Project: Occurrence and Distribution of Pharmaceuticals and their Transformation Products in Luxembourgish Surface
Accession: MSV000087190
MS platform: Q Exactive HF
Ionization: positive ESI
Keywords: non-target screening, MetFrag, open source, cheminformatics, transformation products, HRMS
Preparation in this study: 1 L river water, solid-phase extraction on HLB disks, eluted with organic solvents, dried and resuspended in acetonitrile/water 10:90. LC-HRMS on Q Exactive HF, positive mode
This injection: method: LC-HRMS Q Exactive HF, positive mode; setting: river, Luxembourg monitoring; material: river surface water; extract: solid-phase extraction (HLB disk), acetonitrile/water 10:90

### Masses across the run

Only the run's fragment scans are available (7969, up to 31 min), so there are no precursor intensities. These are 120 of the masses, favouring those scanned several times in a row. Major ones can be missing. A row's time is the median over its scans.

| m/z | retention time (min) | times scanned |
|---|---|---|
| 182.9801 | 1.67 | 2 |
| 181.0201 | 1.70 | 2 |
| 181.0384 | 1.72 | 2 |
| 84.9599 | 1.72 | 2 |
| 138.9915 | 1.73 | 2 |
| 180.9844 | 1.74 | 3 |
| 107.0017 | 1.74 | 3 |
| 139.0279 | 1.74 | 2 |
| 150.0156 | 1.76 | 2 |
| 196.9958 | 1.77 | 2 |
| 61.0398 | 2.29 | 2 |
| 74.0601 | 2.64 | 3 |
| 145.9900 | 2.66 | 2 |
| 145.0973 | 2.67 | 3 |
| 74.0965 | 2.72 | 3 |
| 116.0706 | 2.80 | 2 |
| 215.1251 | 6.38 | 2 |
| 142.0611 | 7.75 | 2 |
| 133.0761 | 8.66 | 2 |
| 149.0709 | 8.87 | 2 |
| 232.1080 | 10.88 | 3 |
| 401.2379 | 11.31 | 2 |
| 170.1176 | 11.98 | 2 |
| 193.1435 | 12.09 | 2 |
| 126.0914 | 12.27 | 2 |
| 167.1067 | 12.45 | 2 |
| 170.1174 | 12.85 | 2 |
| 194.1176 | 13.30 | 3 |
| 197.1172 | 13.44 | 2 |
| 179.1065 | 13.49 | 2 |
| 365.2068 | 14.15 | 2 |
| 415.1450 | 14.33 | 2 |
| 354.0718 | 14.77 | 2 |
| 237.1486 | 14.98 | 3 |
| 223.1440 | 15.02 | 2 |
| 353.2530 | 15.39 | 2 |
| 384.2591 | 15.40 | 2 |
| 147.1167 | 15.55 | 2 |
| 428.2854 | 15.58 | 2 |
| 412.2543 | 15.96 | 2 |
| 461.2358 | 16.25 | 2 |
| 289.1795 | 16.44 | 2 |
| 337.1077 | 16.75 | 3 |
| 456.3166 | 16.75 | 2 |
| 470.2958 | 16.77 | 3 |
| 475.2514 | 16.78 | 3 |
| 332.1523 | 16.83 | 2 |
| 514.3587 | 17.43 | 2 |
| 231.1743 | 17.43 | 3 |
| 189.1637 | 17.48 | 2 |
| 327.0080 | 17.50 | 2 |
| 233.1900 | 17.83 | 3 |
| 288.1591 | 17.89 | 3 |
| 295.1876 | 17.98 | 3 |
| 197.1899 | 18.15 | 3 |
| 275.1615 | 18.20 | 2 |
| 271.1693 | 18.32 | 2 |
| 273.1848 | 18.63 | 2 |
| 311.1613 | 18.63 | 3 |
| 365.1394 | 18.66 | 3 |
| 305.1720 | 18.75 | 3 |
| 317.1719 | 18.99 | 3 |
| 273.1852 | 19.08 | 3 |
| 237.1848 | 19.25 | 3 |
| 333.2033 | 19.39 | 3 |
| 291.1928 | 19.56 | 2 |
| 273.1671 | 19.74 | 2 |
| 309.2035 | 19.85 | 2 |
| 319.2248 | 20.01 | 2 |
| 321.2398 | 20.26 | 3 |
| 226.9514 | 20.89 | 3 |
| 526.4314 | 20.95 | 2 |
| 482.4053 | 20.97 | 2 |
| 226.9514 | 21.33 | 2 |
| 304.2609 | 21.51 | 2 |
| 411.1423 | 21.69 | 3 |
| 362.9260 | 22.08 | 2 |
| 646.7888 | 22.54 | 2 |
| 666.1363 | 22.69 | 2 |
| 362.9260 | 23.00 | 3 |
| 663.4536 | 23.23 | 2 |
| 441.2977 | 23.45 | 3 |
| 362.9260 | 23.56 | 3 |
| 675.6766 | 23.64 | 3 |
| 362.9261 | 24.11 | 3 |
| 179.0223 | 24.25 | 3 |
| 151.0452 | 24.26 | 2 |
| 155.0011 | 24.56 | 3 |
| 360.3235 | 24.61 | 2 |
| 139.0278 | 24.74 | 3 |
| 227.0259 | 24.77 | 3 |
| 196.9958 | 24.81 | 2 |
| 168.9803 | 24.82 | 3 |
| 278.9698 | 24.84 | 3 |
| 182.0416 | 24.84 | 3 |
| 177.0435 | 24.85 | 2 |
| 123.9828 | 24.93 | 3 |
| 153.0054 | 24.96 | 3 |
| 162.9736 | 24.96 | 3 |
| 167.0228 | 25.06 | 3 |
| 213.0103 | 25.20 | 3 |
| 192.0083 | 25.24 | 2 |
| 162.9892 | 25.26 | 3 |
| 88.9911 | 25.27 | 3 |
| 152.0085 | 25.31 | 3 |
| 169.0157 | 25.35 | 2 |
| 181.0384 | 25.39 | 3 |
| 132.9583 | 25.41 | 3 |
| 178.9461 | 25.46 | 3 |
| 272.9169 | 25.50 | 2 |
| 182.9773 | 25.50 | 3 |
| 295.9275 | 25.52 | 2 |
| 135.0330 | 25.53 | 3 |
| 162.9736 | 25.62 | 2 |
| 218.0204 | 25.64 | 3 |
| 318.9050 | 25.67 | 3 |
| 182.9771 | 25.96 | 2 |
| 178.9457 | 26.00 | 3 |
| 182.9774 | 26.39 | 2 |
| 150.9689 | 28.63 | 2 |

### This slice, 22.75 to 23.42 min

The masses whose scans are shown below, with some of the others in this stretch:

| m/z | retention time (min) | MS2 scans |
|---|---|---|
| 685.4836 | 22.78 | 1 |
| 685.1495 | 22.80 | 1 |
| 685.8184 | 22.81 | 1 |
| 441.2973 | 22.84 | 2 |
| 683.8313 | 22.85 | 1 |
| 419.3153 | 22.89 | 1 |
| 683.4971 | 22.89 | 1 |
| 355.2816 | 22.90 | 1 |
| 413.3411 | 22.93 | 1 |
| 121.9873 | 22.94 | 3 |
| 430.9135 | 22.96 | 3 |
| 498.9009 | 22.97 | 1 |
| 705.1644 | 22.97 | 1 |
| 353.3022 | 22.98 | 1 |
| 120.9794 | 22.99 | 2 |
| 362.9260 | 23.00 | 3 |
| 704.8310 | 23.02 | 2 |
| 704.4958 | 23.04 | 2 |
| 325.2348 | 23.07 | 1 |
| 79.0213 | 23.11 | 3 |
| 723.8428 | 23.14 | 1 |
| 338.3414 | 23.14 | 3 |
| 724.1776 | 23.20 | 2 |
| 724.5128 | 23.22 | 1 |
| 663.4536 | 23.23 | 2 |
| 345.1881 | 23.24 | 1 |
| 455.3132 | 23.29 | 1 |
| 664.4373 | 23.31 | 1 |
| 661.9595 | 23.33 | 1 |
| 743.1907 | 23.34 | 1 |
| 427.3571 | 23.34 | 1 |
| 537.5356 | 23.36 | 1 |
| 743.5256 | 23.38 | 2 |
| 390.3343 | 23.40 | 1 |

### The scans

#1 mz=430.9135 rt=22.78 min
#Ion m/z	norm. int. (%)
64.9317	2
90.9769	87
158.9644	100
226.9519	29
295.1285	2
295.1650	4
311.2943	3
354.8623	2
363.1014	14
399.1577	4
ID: Reads as salt cluster ion. Estimated probability 0.84.

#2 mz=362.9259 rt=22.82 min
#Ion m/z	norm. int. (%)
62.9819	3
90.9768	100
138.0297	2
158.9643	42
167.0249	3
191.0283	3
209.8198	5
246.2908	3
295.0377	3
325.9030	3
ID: Reads as salt cluster ion. Estimated probability 0.65.

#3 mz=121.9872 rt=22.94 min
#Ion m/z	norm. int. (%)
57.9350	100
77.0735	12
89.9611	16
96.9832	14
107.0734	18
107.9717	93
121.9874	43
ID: Reads as inorganic or metal-containing ion. Estimated probability 0.80.

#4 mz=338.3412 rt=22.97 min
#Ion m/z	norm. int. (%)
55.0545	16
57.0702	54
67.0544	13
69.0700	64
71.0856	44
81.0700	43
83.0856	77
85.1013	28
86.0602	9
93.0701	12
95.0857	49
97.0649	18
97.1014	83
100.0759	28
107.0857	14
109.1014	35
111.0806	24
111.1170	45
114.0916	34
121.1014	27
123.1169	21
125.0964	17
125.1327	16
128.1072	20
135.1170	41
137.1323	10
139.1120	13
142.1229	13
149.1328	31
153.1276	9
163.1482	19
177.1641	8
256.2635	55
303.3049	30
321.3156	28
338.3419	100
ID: Ion C22H44NO+, likely [M+H]+ of C22H43NO; structure open. Estimated probability 0.76.
Fragment ions: 55.0545 = C4H7+ | 57.0702 = C4H9+ | 67.0544 = C5H7+ | 69.0700 = C5H9+ | 71.0856 = C5H11+ | 81.0700 = C6H9+ | 83.0856 = C6H11+ | 85.1013 = C6H13+ | 86.0602 = C4H8NO+ | 93.0701 = C7H9+ | 95.0857 = C7H11+ | 97.0649 = C6H9O+ | 97.1014 = C7H13+ | 100.0759 = C5H10NO+ | 107.0857 = C8H11+ | 109.1014 = C8H13+ | 111.0806 = C7H11O+ | 111.1170 = C8H15+ | 114.0916 = C6H12NO+ | 121.1014 = C9H13+ | 123.1169 = C9H15+ | 125.0964 = C8H13O+ | 125.1327 = C9H17+ | 128.1072 = C7H14NO+ | 135.1170 = C10H15+ | 137.1323 = C10H17+ | 139.1120 = C9H15O+ | 142.1229 = C8H16NO+ | 149.1328 = C11H17+ | 153.1276 = C10H17O+ | 163.1482 = C12H19+ | 177.1641 = C13H21+ | 256.2635 = C16H34NO+ loss of C6H10 | 303.3049 = C22H39+ loss of H2O + NH3 | 321.3156 = C22H41O+ loss of NH3 | 338.3419 = C22H44NO+ precursor

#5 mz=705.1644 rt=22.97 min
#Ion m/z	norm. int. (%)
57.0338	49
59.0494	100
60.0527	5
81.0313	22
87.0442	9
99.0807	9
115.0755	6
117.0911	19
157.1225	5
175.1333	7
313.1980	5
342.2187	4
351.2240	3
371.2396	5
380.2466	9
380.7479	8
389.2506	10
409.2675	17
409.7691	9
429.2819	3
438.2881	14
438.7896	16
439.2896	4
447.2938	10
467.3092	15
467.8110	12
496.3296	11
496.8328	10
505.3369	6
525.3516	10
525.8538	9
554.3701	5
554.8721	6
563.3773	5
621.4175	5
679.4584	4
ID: Low-mass fragments fit 117.0911 C6H13O2+, 115.0755 C6H11O2+, 99.0807 C6H11O+, 87.0442 C4H7O2+, 59.0494 C3H7O+, 57.0338 C3H5O+.

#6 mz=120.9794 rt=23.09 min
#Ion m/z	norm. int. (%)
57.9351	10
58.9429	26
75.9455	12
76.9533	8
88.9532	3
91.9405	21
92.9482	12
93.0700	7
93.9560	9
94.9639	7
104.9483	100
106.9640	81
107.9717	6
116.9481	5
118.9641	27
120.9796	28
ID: Reads as inorganic or metal-containing ion. Estimated probability 0.80.

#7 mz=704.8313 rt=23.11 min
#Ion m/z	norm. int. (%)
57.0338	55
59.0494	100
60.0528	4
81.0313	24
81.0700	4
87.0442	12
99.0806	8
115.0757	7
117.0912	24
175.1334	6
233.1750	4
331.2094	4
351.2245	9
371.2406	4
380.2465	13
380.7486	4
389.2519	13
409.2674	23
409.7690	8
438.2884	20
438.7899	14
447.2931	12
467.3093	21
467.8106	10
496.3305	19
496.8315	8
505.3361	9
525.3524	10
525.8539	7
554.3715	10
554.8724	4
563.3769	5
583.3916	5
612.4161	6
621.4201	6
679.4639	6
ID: Low-mass fragments fit 117.0912 C6H13O2+, 115.0757 C6H11O2+, 99.0806 C6H11O+, 87.0442 C4H7O2+, 59.0494 C3H7O+, 57.0338 C3H5O+.

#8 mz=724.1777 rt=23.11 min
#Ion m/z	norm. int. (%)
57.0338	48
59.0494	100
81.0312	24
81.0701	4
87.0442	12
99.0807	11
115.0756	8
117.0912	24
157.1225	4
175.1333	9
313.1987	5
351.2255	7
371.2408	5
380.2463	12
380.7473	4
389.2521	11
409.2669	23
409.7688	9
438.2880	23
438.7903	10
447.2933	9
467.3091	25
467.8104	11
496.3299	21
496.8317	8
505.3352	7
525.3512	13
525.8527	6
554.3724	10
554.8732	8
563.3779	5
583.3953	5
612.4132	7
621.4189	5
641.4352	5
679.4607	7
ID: Low-mass fragments fit 117.0912 C6H13O2+, 115.0756 C6H11O2+, 99.0807 C6H11O+, 87.0442 C4H7O2+, 59.0494 C3H7O+, 57.0338 C3H5O+.

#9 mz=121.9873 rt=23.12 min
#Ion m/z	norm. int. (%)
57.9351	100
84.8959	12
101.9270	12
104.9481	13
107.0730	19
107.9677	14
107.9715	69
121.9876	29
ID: Reads as inorganic or metal-containing ion. Estimated probability 0.80.

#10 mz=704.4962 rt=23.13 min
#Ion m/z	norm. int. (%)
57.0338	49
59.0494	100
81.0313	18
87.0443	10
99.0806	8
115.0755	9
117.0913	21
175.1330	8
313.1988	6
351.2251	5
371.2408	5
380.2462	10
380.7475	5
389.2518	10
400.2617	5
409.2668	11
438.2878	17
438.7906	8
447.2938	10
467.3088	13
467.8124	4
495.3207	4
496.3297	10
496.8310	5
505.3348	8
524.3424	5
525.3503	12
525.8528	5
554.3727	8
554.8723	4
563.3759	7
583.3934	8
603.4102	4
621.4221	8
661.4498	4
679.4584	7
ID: Low-mass fragments fit 117.0913 C6H13O2+, 115.0755 C6H11O2+, 99.0806 C6H11O+, 87.0443 C4H7O2+, 59.0494 C3H7O+, 57.0338 C3H5O+.

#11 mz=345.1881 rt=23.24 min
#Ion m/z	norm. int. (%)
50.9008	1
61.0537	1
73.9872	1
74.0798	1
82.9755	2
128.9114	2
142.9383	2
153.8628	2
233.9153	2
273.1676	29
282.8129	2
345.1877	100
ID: Ion C15H30NaO7+, likely [M+Na]+ of C15H30O7; structure open. A better scan would help confirm this. Estimated probability 0.91.
Fragment ions: 273.1676 = C12H26NaO5+ loss of C3H4O2 | 345.1877 = C15H30NaO7+ precursor
Ranked candidates for C15H30O7 [M+Na]+: CCCCOCCOCCOCCOCCOCCC(=O)O (0.45) | CC(O)COC(C)COC(C)COC(C)COCCC(=O)O (0.03) | not listed (0.52)

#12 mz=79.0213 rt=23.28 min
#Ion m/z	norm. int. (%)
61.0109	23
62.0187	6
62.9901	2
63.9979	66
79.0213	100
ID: C2H6OS, seen as [M+H]+; assigned to Dimethyl sulfoxide, C[S+](C)[O-]. Estimated probability 0.90.
Fragment ions: 61.0109 = C2H5S+ loss of H2O | 79.0213 = C2H7OS+ precursor
Ranked candidates for C2H6OS [M+H]+: Dimethyl sulfoxide, C[S+](C)[O-] (0.90) | not listed (0.10)

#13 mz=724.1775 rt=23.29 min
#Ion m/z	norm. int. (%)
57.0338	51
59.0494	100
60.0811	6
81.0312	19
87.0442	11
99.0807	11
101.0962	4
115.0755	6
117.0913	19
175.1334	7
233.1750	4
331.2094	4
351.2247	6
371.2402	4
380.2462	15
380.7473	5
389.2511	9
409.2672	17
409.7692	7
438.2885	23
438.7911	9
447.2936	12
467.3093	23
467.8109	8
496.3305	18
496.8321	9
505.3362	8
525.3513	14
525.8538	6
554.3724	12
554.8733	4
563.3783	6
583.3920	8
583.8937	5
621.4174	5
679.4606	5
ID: Low-mass fragments fit 117.0913 C6H13O2+, 115.0755 C6H11O2+, 99.0807 C6H11O+, 87.0442 C4H7O2+, 60.0811 C3H10N+, 59.0494 C3H7O+, 57.0338 C3H5O+.

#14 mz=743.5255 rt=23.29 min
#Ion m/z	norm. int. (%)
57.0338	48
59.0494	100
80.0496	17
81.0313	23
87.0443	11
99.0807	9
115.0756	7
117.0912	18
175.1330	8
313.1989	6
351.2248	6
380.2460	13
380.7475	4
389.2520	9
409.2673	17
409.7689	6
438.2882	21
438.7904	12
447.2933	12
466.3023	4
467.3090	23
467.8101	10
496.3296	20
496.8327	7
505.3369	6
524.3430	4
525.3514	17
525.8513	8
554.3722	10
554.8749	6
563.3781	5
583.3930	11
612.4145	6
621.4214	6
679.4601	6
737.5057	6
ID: Low-mass fragments fit 117.0912 C6H13O2+, 115.0756 C6H11O2+, 99.0807 C6H11O+, 87.0443 C4H7O2+, 80.0496 C5H6N+, 59.0494 C3H7O+, 57.0338 C3H5O+.

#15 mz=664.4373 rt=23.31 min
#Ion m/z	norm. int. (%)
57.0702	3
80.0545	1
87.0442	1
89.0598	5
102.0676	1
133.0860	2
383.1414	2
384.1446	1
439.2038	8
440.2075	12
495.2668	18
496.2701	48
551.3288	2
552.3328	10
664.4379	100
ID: Low-mass fragments fit 89.0598 C4H9O2+, 57.0702 C4H9+.

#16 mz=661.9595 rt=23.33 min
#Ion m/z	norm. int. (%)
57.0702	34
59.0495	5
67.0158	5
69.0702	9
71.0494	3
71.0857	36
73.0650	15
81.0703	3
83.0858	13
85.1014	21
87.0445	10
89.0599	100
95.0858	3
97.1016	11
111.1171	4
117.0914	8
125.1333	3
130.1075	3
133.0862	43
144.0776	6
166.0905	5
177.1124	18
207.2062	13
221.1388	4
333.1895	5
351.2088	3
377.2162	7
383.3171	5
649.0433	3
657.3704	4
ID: Low-mass fragments fit 133.0862 C6H13O3+, 117.0914 C6H13O2+, 97.1016 C7H13+, 89.0599 C4H9O2+, 87.0445 C4H7O2+, 85.1014 C6H13+, 83.0858 C6H11+, 73.0650 C4H9O+, 71.0857 C5H11+, 69.0702 C5H9+, 59.0495 C3H7O+, 57.0702 C4H9+. Often a marker: 133.0862 (polyethylene glycol unit), 89.0599 (polyethylene glycol unit); isomers are possible.

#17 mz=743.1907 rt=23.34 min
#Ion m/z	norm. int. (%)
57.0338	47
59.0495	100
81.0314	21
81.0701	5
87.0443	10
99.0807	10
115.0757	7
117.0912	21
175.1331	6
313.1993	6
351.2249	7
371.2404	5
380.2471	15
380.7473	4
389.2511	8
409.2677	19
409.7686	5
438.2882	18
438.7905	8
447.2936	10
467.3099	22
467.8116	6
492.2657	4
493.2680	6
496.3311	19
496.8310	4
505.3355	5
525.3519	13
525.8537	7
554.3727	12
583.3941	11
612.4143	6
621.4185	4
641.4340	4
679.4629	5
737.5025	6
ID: Low-mass fragments fit 117.0912 C6H13O2+, 115.0757 C6H11O2+, 99.0807 C6H11O+, 87.0443 C4H7O2+, 59.0495 C3H7O+, 57.0338 C3H5O+.

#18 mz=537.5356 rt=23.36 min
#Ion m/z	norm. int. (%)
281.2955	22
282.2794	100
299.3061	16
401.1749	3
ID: Likely N-[2-(hexadecanoylamino)ethyl]hexadecanamide, CCCCCCCCCCCCCCCC(=O)NCCNC(=O)CCCCCCCCCCCCCCC or a close isomer (C34H68N2O2, [M+H]+). Estimated probability 0.73. Likely class: Fatty Acyls.
Fragment ions: 281.2955 = C18H37N2+ | 282.2794 = C18H36NO+ | 299.3061 = C18H39N2O+

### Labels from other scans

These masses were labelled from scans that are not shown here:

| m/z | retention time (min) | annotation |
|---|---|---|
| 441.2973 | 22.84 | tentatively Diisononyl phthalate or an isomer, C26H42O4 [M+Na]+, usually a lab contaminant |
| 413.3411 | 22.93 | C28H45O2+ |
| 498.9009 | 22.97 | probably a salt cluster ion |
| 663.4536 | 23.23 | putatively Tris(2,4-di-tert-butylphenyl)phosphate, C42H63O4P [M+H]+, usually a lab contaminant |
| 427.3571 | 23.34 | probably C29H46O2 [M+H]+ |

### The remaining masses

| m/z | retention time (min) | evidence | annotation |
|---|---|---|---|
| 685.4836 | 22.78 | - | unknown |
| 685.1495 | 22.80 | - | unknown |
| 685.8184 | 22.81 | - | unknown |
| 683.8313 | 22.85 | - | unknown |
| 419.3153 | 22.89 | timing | probably [M+H]+ of the molecule that gives 441.2973 (tentatively Diisononyl phthalate or an isomer), usually a lab contaminant |
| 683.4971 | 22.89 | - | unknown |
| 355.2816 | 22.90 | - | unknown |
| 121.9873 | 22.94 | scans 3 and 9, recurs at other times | probably an inorganic or metal-containing ion (perhaps background, or a peak's tail) |
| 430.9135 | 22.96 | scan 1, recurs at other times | probably a salt cluster ion (perhaps background, or a peak's tail) |
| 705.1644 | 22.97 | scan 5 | unknown |
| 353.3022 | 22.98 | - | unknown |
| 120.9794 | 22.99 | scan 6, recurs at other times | probably an inorganic or metal-containing ion (perhaps background, or a peak's tail) |
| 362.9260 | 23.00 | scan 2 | probably a salt cluster ion |
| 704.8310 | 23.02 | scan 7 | unknown |
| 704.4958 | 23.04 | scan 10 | unknown |
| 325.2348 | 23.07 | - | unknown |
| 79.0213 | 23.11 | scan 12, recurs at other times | Dimethyl sulfoxide, C2H6OS [M+H]+, usually a lab contaminant (perhaps background, or a peak's tail) |
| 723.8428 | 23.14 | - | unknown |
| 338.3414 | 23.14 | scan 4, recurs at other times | probably C22H43NO [M+H]+ (perhaps background, or a peak's tail) |
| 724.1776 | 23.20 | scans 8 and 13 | unknown |
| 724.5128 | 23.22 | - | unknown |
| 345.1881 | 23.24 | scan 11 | probably C15H30O7 [M+Na]+ |
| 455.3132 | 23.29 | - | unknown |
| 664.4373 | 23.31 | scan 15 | unknown |
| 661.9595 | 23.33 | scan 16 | unknown |
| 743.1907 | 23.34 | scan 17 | unknown |
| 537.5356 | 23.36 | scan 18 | likely N-[2-(hexadecanoylamino)ethyl]hexadecanamide or an isomer, C34H68N2O2 [M+H]+, usually a lab contaminant |
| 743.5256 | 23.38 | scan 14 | unknown |
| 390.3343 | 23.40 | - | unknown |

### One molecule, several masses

- At 22.84 min, 2 masses probably come from one molecule, tentatively Diisononyl phthalate or an isomer (C26H42O4), usually a lab contaminant: 441.2973 [M+Na]+ and 419.3153 [M+H]+.